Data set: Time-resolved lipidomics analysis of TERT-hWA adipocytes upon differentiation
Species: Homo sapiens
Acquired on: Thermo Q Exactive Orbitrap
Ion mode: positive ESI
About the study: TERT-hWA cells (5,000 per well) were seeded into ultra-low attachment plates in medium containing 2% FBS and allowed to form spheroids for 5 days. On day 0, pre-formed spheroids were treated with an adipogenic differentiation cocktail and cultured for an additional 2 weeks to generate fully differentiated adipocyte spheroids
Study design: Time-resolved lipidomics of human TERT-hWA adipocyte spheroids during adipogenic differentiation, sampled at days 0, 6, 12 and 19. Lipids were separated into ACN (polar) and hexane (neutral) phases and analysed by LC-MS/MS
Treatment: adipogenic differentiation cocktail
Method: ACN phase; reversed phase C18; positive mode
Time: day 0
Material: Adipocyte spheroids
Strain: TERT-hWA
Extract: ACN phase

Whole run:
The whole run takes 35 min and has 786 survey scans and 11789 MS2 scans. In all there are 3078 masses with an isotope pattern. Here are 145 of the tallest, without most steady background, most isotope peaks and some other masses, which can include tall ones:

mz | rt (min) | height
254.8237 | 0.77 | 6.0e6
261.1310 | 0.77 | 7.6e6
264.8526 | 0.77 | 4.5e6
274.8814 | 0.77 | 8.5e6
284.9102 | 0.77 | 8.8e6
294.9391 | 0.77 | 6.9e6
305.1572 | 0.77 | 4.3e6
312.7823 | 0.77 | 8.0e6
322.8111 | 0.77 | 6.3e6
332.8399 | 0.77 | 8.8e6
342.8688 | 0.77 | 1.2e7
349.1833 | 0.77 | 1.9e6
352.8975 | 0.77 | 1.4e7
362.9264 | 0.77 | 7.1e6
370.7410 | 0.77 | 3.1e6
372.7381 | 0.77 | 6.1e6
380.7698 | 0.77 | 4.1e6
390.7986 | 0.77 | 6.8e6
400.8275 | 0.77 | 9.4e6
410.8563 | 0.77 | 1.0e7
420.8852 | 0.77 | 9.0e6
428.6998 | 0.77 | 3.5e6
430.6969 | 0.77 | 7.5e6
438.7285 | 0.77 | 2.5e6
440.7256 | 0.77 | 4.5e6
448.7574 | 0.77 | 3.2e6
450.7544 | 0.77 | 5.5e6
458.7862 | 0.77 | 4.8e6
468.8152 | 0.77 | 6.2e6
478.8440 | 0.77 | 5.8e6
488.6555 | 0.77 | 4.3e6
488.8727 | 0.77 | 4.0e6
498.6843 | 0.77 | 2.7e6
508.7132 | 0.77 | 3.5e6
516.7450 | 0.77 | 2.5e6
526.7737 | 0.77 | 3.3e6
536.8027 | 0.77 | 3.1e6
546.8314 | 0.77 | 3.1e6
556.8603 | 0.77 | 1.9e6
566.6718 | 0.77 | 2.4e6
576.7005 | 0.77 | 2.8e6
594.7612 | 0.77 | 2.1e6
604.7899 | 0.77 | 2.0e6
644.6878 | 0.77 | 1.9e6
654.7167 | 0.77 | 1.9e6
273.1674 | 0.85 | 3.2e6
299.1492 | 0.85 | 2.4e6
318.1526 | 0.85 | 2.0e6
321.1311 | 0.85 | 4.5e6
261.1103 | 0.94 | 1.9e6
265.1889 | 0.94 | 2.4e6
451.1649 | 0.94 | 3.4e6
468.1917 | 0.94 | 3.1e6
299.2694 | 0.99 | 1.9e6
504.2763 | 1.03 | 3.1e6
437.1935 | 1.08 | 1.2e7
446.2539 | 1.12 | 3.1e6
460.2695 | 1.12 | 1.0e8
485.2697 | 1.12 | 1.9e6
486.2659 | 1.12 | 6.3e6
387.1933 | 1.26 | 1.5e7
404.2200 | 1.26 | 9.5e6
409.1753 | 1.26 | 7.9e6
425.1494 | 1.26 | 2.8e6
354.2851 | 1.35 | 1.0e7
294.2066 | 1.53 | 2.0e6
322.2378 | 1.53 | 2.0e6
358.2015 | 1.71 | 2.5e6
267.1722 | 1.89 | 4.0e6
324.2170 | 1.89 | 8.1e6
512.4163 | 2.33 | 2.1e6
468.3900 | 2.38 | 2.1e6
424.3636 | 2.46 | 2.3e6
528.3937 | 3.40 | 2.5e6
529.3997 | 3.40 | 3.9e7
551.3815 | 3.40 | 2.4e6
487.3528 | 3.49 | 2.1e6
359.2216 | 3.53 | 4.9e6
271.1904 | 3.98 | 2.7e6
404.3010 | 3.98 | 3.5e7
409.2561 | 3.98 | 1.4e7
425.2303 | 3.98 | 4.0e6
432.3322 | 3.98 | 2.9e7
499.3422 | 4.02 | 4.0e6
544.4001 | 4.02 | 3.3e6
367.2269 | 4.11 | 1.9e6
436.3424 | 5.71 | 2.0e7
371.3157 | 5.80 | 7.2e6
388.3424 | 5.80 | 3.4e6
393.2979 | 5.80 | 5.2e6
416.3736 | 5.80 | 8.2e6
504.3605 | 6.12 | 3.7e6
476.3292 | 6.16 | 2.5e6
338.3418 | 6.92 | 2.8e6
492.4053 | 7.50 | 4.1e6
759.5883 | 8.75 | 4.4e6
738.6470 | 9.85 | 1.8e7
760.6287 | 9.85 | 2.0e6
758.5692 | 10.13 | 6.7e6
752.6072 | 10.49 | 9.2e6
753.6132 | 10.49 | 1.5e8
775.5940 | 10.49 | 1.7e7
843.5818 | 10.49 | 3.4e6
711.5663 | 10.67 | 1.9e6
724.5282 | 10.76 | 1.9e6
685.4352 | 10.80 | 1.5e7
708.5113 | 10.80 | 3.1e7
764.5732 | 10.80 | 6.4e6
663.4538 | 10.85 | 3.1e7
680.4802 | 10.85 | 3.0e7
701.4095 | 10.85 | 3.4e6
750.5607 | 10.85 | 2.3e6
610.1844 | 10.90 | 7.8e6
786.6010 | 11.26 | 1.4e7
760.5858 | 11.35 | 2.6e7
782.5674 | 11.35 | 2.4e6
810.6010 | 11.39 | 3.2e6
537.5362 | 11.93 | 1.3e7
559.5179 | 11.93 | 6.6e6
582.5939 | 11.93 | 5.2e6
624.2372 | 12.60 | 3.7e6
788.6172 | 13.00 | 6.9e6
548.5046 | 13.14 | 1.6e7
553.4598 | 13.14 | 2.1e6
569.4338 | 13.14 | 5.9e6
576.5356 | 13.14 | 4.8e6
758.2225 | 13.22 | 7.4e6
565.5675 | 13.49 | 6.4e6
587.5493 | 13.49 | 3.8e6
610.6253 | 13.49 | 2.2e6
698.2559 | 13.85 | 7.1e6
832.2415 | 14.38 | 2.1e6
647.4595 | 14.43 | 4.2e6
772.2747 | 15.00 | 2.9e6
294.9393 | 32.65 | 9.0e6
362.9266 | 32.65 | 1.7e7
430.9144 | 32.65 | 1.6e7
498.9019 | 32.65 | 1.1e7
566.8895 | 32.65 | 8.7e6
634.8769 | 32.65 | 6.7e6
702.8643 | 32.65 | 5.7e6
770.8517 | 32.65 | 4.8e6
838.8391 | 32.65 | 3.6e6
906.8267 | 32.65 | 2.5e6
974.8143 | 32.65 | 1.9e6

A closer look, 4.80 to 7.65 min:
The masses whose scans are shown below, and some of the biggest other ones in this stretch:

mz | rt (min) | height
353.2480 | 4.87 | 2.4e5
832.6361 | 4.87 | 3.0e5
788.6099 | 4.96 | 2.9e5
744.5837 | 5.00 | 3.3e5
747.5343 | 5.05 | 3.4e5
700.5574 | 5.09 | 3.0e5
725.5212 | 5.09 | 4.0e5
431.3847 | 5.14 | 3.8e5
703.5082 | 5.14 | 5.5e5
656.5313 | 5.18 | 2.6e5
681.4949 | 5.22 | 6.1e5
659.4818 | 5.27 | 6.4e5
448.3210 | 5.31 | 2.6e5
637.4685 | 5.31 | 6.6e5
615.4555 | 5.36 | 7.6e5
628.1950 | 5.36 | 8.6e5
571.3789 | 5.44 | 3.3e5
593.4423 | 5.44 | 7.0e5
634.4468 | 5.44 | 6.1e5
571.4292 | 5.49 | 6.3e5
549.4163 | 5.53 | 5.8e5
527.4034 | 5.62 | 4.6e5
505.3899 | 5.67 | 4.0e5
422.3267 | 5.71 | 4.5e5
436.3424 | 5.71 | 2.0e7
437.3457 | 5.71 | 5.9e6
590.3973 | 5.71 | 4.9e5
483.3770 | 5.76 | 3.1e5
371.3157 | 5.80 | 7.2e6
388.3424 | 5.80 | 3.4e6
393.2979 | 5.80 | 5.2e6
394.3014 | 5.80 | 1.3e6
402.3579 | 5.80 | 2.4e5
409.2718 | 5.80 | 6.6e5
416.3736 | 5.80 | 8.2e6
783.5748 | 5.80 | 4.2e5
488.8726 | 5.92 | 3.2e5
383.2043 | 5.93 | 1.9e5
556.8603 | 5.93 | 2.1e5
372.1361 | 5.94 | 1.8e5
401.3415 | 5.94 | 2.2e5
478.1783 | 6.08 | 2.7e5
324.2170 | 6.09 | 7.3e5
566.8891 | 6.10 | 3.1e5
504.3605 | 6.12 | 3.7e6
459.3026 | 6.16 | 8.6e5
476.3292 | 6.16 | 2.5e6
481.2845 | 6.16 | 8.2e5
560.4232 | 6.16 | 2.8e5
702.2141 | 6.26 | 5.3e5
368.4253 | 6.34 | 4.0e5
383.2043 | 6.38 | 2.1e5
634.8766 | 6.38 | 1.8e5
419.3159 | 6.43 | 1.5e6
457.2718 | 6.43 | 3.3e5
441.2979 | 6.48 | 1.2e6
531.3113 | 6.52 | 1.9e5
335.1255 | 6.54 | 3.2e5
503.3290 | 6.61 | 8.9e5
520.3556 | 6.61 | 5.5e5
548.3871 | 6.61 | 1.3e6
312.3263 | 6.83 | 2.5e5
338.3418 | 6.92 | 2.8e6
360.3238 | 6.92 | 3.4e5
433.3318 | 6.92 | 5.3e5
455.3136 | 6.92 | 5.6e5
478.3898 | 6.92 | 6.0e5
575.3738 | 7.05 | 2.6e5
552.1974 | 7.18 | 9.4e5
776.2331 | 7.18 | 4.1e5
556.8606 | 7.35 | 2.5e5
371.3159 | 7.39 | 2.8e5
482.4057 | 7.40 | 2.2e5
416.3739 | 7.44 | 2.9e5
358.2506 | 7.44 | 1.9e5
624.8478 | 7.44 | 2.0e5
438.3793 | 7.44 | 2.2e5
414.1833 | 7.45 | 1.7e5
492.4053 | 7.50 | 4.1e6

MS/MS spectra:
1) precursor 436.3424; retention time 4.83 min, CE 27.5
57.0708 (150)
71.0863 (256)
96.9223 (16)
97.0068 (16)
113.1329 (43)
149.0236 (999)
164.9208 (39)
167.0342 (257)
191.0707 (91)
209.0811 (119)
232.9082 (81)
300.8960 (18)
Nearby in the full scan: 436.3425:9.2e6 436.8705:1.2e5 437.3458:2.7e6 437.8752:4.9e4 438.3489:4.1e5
C26H46NO4+; most likely C26H42O4 as [M+NH4]+. No structure assigned.
Chance of each structure for C26H42O4 [M+NH4]+: Dinonyl phthalate, CCCCCCCCCOC(=O)c1ccccc1C(=O)OCCCCCCCCC (11%); Octyl decyl phthalate, CCCCCCCCCCOC(=O)c1ccccc1C(=O)OCCCCCCCC (5%); 1-O-heptyl 2-O-undecyl benzene-1,2-dicarboxylate, CCCCCCCCCCCOC(=O)c1ccccc1C(=O)OCCCCCCC (4%); bis(2-ethylheptyl) benzene-1,2-dicarboxylate, CCCCCC(CC)COC(=O)c1ccccc1C(=O)OCC(CC)CCCCC (3%); none of these (77%)
Annotated peaks: 209.0811 = C11H13O4+; 191.0707 = C11H11O3+; 167.0342 = C8H7O4+; 149.0236 = C8H5O3+; 113.1329 = C8H17+; 71.0863 = C5H11+; 57.0708 = C4H9+

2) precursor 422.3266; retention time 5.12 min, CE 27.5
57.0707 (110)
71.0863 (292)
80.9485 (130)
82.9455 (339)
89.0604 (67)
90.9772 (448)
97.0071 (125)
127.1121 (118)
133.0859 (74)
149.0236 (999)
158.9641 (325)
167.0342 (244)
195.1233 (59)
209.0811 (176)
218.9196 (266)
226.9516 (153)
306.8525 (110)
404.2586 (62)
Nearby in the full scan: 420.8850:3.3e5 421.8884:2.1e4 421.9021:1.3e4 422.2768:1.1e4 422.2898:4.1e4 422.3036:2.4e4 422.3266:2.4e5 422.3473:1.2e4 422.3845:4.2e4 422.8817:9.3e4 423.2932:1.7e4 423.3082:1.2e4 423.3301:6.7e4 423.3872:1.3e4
C25H44NO4+; most likely C25H40O4 as [M+NH4]+. No structure assigned.
Chance of each structure for C25H40O4 [M+NH4]+: 3-O-nonyl 1-O-octyl benzene-1,3-dicarboxylate, CCCCCCCCCOC(=O)c1cccc(C(=O)OCCCCCCCC)c1 (4%); 1-O-propyl 3-O-tetradecyl benzene-1,3-dicarboxylate, CCCCCCCCCCCCCCOC(=O)c1cccc(C(=O)OCCC)c1 (4%); 1-O-propyl 4-O-tetradecyl benzene-1,4-dicarboxylate, CCCCCCCCCCCCCCOC(=O)c1ccc(C(=O)OCCC)cc1 (4%); none of these (88%)
Annotated peaks: 209.0811 = C11H13O4+; 167.0342 = C8H7O4+; 149.0236 = C8H5O3+; 127.1121 = C8H15O+; 71.0863 = C5H11+; 57.0707 = C4H9+

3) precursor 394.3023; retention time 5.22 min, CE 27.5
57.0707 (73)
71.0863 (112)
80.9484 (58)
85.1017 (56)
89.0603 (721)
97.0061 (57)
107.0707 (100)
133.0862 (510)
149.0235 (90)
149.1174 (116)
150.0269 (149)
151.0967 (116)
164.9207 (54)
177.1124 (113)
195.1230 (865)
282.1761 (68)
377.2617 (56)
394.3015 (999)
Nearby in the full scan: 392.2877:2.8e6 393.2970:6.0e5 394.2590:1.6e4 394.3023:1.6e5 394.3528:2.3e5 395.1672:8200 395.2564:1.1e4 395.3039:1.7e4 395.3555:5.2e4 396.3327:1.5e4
Small ions: 151.0967 C6H15O4+, 149.1174 C7H17O3+, 133.0862 C6H13O3+, 107.0707 C4H11O3+, 89.0603 C4H9O2+, 85.1017 C6H13+. No formula scored well. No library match. The spectrum may be mixed.

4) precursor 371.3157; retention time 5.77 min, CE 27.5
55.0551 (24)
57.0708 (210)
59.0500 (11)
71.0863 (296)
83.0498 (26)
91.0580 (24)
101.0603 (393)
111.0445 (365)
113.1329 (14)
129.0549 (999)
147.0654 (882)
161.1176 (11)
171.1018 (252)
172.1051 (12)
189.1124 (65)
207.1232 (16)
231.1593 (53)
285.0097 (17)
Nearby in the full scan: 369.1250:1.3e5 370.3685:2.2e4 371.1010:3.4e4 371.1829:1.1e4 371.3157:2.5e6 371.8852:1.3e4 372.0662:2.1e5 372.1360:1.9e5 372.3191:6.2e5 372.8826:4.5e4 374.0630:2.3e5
[M+H]+, C22H42O4, C(CC)CC(CC)COC(=O)CCCCC(=O)OCC(CC)CCCC, Di(2-ethylhexyl) adipate [level 2].
Annotated peaks: 147.0654 = C6H11O4+; 129.0549 = C6H9O3+; 111.0445 = C6H7O2+; 101.0603 = C5H9O2+; 71.0863 = C5H11+; 57.0708 = C4H9+; 55.0551 = C4H7+

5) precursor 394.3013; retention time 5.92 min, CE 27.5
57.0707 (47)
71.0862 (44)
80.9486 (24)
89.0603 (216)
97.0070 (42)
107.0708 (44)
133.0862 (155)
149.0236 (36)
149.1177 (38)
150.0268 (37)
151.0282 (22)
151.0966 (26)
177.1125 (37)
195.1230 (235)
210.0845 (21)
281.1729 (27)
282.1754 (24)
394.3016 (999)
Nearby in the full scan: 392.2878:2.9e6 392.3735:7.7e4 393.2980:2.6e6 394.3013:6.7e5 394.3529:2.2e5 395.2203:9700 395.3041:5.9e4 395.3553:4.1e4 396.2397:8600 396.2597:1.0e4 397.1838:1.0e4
The ion is C22H42NaO4+. What was isolated is the M+1 isotope of that ion.

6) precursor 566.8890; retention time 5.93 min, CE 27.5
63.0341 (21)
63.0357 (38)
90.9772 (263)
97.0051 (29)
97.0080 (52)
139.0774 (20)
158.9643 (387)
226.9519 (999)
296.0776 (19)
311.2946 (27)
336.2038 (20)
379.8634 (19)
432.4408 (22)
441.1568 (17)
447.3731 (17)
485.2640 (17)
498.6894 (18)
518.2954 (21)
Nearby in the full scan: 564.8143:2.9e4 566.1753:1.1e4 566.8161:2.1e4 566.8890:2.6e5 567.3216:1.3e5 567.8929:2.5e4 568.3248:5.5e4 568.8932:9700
Reads as salt cluster ion.

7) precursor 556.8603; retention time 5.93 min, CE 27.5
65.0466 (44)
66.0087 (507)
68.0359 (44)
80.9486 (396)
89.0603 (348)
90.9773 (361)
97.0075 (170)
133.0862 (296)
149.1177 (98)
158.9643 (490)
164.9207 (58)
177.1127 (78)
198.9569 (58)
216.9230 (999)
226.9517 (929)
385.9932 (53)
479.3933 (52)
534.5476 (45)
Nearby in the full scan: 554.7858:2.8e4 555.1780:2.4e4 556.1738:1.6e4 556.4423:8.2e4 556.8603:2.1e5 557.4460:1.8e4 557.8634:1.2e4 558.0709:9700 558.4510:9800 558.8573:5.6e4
Reads as inorganic or metal-containing ion.

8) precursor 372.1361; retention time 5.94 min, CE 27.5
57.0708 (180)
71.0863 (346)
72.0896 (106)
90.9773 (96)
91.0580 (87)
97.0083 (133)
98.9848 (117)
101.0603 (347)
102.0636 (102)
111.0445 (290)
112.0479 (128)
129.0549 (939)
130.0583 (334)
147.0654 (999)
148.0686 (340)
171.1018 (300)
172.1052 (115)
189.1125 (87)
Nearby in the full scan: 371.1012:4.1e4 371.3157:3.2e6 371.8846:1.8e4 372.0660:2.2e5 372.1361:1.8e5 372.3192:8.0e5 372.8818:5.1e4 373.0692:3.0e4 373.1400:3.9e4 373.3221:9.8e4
Small ions: 171.1018 C9H15O3+, 147.0654 C6H11O4+, 129.0549 C6H9O3+, 111.0445 C6H7O2+, 101.0603 C5H9O2+. Candidate ion formulas, none certain: C19H19FN3O4+, score 0.47. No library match. The spectrum may be mixed.

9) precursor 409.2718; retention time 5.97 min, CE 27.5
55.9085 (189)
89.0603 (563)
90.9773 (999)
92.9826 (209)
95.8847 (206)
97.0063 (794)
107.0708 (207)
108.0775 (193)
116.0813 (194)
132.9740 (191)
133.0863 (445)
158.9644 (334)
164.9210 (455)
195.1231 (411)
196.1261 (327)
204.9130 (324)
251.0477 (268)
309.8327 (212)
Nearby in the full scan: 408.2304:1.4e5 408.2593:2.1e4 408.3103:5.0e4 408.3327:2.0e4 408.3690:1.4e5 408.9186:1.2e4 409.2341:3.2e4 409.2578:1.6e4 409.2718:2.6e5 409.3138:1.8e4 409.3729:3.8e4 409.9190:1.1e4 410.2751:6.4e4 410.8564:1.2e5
Appears at about the same time as scan 4, and the two masses fit one molecule, C22H42O4, as [M+H]+ there and [M+K]+ here. That would make the ion C22H42KO4+.

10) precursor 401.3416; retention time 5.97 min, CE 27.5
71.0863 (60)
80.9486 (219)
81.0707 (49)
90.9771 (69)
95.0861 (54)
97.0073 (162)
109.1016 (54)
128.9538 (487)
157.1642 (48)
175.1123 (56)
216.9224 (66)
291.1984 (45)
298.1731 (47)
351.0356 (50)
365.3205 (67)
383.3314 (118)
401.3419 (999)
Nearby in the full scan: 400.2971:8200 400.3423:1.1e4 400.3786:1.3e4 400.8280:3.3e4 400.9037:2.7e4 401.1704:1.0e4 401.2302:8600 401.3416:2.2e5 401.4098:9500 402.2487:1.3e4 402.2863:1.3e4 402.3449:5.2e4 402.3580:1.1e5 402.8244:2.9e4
Tentative composition C27H45O2+. This spectrum alone may not be enough to confirm it.

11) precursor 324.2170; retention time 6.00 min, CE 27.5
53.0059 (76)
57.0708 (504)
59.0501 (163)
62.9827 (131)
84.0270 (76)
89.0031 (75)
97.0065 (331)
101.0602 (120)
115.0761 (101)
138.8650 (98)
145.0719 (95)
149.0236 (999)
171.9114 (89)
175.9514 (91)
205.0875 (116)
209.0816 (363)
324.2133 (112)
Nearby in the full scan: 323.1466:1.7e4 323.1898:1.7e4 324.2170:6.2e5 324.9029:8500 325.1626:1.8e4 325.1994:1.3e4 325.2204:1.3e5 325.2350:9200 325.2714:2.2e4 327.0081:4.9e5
C18H30NO4+; most likely C18H26O4 as [M+NH4]+. No structure assigned. This scan alone may not settle the call.
Annotated peaks: 209.0816 = C11H13O4+; 149.0236 = C8H5O3+; 115.0761 = C6H11O2+; 101.0602 = C5H9O2+; 59.0501 = C3H7O+; 57.0708 = C4H9+

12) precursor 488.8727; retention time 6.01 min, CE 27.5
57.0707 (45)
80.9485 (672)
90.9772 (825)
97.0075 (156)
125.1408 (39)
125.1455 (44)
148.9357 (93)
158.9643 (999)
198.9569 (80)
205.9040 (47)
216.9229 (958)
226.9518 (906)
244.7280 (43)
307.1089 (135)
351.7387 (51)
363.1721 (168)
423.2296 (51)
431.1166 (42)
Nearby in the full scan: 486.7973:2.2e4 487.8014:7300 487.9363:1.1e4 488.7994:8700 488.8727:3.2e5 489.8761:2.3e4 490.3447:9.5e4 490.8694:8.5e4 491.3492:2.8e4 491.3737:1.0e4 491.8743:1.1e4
Reads as inorganic or metal-containing ion.

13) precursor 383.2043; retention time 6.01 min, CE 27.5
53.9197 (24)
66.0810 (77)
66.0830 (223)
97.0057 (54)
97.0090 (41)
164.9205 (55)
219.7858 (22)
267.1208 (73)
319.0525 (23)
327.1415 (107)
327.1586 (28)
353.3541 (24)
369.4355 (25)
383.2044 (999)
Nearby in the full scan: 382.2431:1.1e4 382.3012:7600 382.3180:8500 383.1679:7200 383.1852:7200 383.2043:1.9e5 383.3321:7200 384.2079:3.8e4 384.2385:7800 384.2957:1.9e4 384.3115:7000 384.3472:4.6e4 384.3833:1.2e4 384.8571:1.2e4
The ion is C18H32NaO7+. This scan alone may not settle the call.

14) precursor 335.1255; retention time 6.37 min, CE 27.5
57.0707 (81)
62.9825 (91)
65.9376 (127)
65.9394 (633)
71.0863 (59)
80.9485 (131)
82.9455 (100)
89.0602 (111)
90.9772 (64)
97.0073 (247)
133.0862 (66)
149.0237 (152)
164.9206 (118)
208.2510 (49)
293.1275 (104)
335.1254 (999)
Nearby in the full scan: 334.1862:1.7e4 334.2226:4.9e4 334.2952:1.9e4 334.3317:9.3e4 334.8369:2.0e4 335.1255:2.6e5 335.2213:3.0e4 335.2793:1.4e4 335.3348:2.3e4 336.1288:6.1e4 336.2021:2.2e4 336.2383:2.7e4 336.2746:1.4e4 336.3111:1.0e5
The ion is C19H20NaO4+. Another ion of the same compound would help confirm this. Much of the strong signal is not assigned to this ion.

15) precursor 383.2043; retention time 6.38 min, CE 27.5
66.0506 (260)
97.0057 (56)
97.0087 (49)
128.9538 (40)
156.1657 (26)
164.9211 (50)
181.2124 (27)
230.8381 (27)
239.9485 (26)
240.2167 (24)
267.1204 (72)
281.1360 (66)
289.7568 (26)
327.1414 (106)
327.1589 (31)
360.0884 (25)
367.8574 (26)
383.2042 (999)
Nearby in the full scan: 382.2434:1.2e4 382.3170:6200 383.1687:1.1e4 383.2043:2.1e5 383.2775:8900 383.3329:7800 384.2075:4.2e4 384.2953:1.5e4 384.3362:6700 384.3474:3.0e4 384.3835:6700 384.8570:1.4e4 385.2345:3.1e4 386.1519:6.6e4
The ion is C18H32NaO7+.

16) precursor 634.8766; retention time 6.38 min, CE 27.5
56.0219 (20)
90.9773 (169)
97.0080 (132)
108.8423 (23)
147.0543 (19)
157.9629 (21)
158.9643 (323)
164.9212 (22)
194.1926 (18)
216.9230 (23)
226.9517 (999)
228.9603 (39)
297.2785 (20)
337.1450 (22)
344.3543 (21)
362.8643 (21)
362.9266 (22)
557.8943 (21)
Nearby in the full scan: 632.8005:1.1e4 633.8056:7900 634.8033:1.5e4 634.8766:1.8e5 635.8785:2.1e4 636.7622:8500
Reads as salt cluster ion.

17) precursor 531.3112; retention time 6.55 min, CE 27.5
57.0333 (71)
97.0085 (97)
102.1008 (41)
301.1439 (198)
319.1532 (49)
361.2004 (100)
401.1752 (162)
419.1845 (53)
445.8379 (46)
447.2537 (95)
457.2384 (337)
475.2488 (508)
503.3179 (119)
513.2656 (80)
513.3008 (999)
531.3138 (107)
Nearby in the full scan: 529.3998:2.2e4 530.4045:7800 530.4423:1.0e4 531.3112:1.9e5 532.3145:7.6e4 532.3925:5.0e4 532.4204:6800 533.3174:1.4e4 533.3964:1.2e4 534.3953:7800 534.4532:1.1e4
Formula only (level 4): ion C34H43O5+; adduct uncertain.
Annotated peaks: 531.3138 = precursor; 513.3008 = C34H41O4+ (loss of H2O); 503.3179 = C33H43O4+ (loss of CO); 475.2488 = C30H35O5+ (loss of C4H8); 457.2384 = C30H33O4+ (loss of C4H10O); 447.2537 = C29H35O4+ (loss of C5H8O); 401.1752 = C26H25O4+; 301.1439 = C18H21O4+; 57.0333 = C3H5O+

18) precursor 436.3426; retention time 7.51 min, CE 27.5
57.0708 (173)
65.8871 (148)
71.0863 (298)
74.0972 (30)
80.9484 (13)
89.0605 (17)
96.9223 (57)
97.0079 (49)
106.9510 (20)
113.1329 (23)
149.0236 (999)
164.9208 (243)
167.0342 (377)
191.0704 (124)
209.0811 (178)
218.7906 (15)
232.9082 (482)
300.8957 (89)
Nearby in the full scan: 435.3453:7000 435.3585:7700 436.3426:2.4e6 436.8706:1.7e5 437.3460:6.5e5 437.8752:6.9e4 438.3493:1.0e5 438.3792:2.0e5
Tentatively Diisononyl phthalate, CC(C)CCCCCCOC(=O)c1ccccc1C(=O)OCCCCCCC(C)C or a related isomer (C26H42O4, [M+NH4]+).
Chance of each structure for C26H42O4 [M+NH4]+: Diisononyl phthalate, CC(C)CCCCCCOC(=O)c1ccccc1C(=O)OCCCCCCC(C)C (27%); 3-O-pentadecyl 1-O-propyl benzene-1,3-dicarboxylate, CCCCCCCCCCCCCCCOC(=O)c1cccc(C(=O)OCCC)c1 (3%); Dinonyl phthalate, CCCCCCCCCOC(=O)c1ccccc1C(=O)OCCCCCCCCC (3%); Octyl decyl phthalate, CCCCCCCCCCOC(=O)c1ccccc1C(=O)OCCCCCCCC (3%); none of these (64%)
Annotated peaks: 209.0811 = C11H13O4+; 191.0704 = C11H11O3+; 167.0342 = C8H7O4+; 149.0236 = C8H5O3+; 71.0863 = C5H11+; 57.0708 = C4H9+

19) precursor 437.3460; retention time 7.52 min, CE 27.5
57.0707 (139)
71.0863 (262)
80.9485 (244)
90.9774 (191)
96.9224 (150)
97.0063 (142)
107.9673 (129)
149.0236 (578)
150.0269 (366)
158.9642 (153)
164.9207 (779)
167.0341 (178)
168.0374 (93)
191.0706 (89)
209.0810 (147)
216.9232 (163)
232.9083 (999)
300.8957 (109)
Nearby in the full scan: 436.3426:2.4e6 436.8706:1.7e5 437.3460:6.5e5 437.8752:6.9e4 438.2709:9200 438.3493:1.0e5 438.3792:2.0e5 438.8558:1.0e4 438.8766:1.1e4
The ion is C26H46NO4+. What was isolated is the M+1 isotope of that ion.

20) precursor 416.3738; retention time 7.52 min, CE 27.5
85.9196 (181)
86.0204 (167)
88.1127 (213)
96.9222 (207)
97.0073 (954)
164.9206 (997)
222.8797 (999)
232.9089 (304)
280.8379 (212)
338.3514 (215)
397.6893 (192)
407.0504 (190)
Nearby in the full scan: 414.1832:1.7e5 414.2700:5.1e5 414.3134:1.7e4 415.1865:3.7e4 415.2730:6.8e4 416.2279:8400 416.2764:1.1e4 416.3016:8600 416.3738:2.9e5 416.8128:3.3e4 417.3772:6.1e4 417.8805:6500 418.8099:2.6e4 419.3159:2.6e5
Tentative composition C24H50NO4+. This scan alone may not settle the call. Much of the strong signal is not assigned to this ion.

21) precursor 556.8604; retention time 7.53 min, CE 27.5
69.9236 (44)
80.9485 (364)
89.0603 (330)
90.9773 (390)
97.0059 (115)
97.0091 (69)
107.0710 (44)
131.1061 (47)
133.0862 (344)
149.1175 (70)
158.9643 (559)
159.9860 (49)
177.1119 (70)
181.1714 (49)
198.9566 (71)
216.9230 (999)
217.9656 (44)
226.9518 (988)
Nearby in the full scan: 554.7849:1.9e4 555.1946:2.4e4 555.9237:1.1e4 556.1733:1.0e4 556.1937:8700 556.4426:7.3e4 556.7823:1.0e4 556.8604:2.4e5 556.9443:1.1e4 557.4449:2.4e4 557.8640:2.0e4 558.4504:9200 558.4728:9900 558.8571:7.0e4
Reads as inorganic or metal-containing ion.

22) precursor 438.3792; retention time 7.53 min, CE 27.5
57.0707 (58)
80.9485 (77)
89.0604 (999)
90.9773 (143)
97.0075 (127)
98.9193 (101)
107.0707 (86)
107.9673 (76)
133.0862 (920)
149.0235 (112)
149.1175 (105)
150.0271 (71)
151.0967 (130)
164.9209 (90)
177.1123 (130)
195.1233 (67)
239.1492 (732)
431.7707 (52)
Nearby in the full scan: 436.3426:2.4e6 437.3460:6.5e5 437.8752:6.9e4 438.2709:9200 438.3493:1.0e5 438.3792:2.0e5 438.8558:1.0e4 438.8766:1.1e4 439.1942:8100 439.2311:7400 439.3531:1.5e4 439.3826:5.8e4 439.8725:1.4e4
C23H52NO6+; most likely C23H48O6 as [M+NH4]+. No structure assigned. Likely class: Organooxygen compounds.
Chance of each structure for C23H48O6 [M+NH4]+: 2-[2-[2-[2-(2-tridecoxyethoxy)ethoxy]ethoxy]ethoxy]ethanol, CCCCCCCCCCCCCOCCOCCOCCOCCOCCO (13%); CCCCCCCCCCCC(C)OCCOCCOCCOCCOCCO (in silico) (8%); CCCCCCCC(CCCCC)OCCOCCOCCOCCOCCO (3%); none of these (76%)
Annotated peaks: 239.1492 = C10H23O6+; 195.1233 = C8H19O5+; 151.0967 = C6H15O4+; 149.1175 = C7H17O3+; 107.0707 = C4H11O3+; 57.0707 = C4H9+

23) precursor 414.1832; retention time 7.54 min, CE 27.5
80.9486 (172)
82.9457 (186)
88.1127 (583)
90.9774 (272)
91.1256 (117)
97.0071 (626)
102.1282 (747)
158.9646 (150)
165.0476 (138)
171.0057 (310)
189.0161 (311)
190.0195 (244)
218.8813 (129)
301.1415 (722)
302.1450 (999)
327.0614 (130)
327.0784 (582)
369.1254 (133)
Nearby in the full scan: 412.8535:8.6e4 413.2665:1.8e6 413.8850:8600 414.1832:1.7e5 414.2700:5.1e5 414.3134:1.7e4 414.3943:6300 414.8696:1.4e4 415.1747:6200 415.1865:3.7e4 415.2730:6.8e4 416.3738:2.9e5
Small ions: 102.1282 C6H16N+, 88.1127 C5H14N+. No formula scored well. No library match. The spectrum may be mixed.

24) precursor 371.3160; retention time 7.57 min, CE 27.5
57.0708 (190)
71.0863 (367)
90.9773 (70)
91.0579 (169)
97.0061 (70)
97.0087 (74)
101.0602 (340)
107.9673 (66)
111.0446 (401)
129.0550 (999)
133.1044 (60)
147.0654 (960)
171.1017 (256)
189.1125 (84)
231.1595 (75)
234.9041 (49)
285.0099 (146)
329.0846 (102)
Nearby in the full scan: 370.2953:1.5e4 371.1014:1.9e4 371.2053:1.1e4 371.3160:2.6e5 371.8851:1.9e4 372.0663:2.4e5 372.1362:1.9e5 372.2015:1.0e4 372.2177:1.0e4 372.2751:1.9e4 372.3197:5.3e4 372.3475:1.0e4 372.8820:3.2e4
Tentatively Di(2-ethylhexyl) adipate, CCCCC(CC)COC(=O)CCCCC(=O)OCC(CC)CCCC (C22H42O4, [M+H]+). Likely class: Fatty Acyls.
Chance of each structure for C22H42O4 [M+H]+: Di(2-ethylhexyl) adipate, CCCCC(CC)COC(=O)CCCCC(=O)OCC(CC)CCCC (67%); Dioctyl adipate, CCCCCCCCOC(=O)CCCCC(=O)OCCCCCCCC (8%); none of these (25%)
Annotated peaks: 231.1595 = C12H23O4+; 189.1125 = C9H17O4+; 171.1017 = C9H15O3+; 147.0654 = C6H11O4+; 129.0550 = C6H9O3+; 111.0446 = C6H7O2+; 101.0602 = C5H9O2+; 71.0863 = C5H11+; 57.0708 = C4H9+

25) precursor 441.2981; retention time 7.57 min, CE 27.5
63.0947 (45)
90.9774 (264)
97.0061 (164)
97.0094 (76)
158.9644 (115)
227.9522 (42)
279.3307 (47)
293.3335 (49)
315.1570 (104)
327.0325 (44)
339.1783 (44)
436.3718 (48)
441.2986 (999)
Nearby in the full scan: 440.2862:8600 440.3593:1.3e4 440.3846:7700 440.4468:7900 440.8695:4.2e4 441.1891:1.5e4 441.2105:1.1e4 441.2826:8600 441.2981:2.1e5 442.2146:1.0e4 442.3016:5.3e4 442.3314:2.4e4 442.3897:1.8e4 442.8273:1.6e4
The ion is C26H42NaO4+.

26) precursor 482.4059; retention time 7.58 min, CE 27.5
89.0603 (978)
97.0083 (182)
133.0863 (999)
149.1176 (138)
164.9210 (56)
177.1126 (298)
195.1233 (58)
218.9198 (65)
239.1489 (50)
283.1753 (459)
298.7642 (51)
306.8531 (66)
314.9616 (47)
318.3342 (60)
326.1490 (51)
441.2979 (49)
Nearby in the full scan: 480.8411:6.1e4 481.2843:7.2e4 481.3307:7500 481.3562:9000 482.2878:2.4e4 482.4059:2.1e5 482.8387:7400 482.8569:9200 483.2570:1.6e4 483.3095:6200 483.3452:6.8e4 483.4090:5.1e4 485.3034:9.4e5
C25H56NO7+; most likely C25H52O7 as [M+NH4]+. No structure assigned.
Chance of each structure for C25H52O7 [M+NH4]+: CCCCCCCCCCCCCOCCOCCOCCOCCOCCOCCO (27%); CCCCCCCCCCCC(C)OCCOCCOCCOCCOCCOCCO (in silico) (8%); none of these (65%)
Annotated peaks: 283.1753 = C12H27O7+; 239.1489 = C10H23O6+; 195.1233 = C8H19O5+; 149.1176 = C7H17O3+

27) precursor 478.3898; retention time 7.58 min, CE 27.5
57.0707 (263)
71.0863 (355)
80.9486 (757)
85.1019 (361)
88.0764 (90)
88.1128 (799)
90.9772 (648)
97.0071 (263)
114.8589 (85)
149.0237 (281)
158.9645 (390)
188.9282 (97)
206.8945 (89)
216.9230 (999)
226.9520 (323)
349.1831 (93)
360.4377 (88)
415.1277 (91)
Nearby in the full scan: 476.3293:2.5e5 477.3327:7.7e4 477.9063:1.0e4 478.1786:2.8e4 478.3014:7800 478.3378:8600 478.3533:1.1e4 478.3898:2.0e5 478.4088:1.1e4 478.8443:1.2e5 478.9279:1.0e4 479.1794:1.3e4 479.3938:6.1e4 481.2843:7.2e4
Tentative composition C29H52NO4+. This scan alone may not settle the call. Much of the strong signal is not assigned to this ion.

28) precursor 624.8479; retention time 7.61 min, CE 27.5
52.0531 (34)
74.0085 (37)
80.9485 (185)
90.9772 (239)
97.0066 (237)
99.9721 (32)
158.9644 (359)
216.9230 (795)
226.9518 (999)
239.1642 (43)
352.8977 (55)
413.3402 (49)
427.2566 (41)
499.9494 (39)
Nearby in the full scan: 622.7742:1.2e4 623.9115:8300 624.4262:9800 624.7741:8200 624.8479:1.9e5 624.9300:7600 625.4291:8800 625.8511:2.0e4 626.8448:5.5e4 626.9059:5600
Reads as inorganic or metal-containing ion.

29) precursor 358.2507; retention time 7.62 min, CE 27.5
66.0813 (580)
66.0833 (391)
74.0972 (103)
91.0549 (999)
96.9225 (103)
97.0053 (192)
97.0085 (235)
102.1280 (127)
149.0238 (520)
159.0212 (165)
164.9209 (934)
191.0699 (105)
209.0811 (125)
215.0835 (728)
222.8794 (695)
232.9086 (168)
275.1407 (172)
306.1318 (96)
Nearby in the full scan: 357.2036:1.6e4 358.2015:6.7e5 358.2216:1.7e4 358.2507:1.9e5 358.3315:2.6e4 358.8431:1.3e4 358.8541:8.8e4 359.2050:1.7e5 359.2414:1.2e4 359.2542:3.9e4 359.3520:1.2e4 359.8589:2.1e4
Small ions: 102.1280 C6H16N+, 91.0549 C7H7+. No formula scored well. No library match. The spectrum may be mixed.

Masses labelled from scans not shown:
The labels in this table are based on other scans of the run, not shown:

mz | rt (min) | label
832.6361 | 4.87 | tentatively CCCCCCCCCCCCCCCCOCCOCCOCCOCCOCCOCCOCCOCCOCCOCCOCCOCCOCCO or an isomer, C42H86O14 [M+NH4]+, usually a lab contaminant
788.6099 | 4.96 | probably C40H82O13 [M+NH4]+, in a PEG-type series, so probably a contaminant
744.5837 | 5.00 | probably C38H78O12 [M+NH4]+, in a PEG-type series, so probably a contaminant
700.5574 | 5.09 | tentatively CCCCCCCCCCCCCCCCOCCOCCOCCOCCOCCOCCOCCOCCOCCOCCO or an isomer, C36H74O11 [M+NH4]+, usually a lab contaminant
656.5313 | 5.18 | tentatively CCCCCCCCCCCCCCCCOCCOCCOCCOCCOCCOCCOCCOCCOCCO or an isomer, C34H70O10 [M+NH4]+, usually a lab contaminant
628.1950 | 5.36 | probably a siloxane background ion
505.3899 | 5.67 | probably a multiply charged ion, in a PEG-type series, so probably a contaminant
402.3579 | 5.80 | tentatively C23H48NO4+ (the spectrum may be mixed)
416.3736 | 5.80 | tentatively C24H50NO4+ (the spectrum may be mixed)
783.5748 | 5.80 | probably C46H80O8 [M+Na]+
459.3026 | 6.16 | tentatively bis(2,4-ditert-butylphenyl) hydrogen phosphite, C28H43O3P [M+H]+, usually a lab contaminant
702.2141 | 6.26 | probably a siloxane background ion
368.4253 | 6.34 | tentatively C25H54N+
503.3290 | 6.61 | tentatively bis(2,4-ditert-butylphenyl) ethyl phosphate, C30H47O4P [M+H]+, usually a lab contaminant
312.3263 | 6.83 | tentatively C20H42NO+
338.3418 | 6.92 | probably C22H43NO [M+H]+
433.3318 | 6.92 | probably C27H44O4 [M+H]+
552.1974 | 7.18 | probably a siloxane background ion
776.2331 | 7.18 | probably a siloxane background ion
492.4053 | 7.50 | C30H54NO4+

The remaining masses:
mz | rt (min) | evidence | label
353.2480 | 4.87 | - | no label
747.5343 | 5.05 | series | probably an ethoxylated polymer, in a series 44.026 Da apart in neutral mass
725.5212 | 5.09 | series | probably an ethoxylated polymer, in a series 44.026 Da apart in neutral mass
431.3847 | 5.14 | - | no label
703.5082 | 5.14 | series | probably an ethoxylated polymer, in a series 44.026 Da apart in neutral mass
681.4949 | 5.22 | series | probably an ethoxylated polymer, in a series 44.026 Da apart in neutral mass
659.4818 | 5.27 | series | probably an ethoxylated polymer, in a series 44.026 Da apart in neutral mass
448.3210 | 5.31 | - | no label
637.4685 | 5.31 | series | probably an ethoxylated polymer, in a series 44.026 Da apart in neutral mass
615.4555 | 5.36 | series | probably an ethoxylated polymer, in a series 44.026 Da apart in neutral mass
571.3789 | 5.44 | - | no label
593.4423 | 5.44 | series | probably an ethoxylated polymer, in a series 44.026 Da apart in neutral mass
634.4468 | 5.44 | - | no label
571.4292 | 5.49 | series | probably an ethoxylated polymer, in a series 44.026 Da apart in neutral mass
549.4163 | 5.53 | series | probably an ethoxylated polymer, in a series 44.026 Da apart in neutral mass
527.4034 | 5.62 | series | probably an ethoxylated polymer, in a series 44.026 Da apart in neutral mass
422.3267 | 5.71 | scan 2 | probably C25H40O4 [M+NH4]+
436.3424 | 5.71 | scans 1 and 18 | tentatively Diisononyl phthalate or an isomer, C26H42O4 [M+NH4]+, usually a lab contaminant
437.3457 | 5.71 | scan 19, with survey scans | probably an isotope peak of 436.3424
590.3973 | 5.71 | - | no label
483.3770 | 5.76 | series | probably an ethoxylated polymer, in a series 44.026 Da apart in neutral mass
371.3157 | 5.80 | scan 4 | putatively Di(2-ethylhexyl) adipate, C22H42O4 [M+H]+, usually a lab contaminant
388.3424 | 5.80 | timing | probably [M+NH4]+ of the molecule that gives 371.3157 (putatively Di(2-ethylhexyl) adipate), usually a lab contaminant
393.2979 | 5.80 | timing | probably [M+Na]+ of the molecule that gives 371.3157 (putatively Di(2-ethylhexyl) adipate), usually a lab contaminant
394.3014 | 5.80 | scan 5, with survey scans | probably an isotope peak of 393.2979
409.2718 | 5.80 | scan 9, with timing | probably [M+K]+ of the molecule that gives 371.3157 (putatively Di(2-ethylhexyl) adipate), usually a lab contaminant
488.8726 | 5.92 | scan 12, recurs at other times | probably an inorganic or metal-containing ion (perhaps background, or a peak's tail)
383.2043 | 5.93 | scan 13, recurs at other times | probably C18H32NaO7+ (perhaps background, or a peak's tail)
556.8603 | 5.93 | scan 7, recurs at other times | probably an inorganic or metal-containing ion (perhaps background, or a peak's tail)
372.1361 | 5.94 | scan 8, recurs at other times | no label (perhaps background, or a peak's tail)
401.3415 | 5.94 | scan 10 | tentatively C27H45O2+
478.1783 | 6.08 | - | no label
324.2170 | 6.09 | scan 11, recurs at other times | probably C18H26O4 [M+NH4]+ (perhaps background, or a peak's tail)
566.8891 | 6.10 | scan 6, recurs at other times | probably a salt cluster ion (perhaps background, or a peak's tail)
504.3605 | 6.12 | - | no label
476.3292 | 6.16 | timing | probably [M+NH4]+ of the molecule that gives 459.3026 (C28H43O3P), usually a lab contaminant
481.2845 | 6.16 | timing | probably [M+Na]+ of the molecule that gives 459.3026 (C28H43O3P), usually a lab contaminant
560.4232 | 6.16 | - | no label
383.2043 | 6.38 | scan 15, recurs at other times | probably C18H32NaO7+ (perhaps background, or a peak's tail)
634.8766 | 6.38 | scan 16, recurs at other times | probably a salt cluster ion (perhaps background, or a peak's tail)
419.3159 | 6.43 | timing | probably [M+H]+ of the molecule that gives 441.2979 (C26H42O4)
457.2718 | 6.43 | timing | probably [M+K]+ of the molecule that gives 441.2979 (C26H42O4)
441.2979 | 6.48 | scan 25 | probably C26H42NaO4+, which with 419.3159 and 457.2718 fits [M+Na]+ of C26H42O4
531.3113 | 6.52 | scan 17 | C34H43O5+
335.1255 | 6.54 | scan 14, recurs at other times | probably C19H20NaO4+ (the spectrum may be mixed) (perhaps background, or a peak's tail)
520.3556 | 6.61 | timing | probably [M+NH4]+ of the molecule that gives 503.3290 (tentatively bis(2,4-ditert-butylphenyl) ethyl phosphate), usually a lab contaminant
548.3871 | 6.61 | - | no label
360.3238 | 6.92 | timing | probably [M+Na]+ of the molecule that gives 338.3418 (C22H43NO)
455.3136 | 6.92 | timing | probably [M+Na]+ of the molecule that gives 433.3318 (C27H44O4)
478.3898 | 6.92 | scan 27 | tentatively C29H52NO4+ (the spectrum may be mixed)
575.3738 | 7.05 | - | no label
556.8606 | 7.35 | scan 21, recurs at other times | probably an inorganic or metal-containing ion (perhaps background, or a peak's tail)
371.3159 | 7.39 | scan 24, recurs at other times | tentatively Di(2-ethylhexyl) adipate, C22H42O4 [M+H]+, usually a lab contaminant (perhaps background, or a peak's tail)
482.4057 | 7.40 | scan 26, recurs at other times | probably C25H52O7 [M+NH4]+ (perhaps background, or a peak's tail)
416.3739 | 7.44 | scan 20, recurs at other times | tentatively C24H50NO4+ (the spectrum may be mixed) (perhaps background, or a peak's tail)
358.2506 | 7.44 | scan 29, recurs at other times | no label (perhaps background, or a peak's tail)
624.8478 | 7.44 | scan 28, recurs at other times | probably an inorganic or metal-containing ion (perhaps background, or a peak's tail)
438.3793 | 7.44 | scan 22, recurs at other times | probably C23H48O6 [M+NH4]+ (perhaps background, or a peak's tail)
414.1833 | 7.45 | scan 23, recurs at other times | no label (perhaps background, or a peak's tail)

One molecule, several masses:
- At 5.80 min, 4 masses probably come from one molecule, putatively Di(2-ethylhexyl) adipate (C22H42O4), usually a lab contaminant: 371.3157 [M+H]+, 393.2979 [M+Na]+, 388.3424 [M+NH4]+ and 409.2718 [M+K]+.
- At 6.16 min, 3 masses probably come from one molecule, tentatively bis(2,4-ditert-butylphenyl) hydrogen phosphite (C28H43O3P), usually a lab contaminant: 459.3026 [M+H]+, 481.2845 [M+Na]+ and 476.3292 [M+NH4]+.
- At 6.48 min, 3 masses probably come from one molecule, C26H42O4: 441.2979 [M+Na]+, 419.3159 [M+H]+ and 457.2718 [M+K]+.
- At 6.61 min, 2 masses probably come from one molecule, tentatively bis(2,4-ditert-butylphenyl) ethyl phosphate (C30H47O4P), usually a lab contaminant: 503.3290 [M+H]+ and 520.3556 [M+NH4]+.
- At 6.92 min, 2 masses probably come from one molecule, C22H43NO: 338.3418 [M+H]+ and 360.3238 [M+Na]+.
- At 6.92 min, 2 masses probably come from one molecule, C27H44O4: 433.3318 [M+H]+ and 455.3136 [M+Na]+.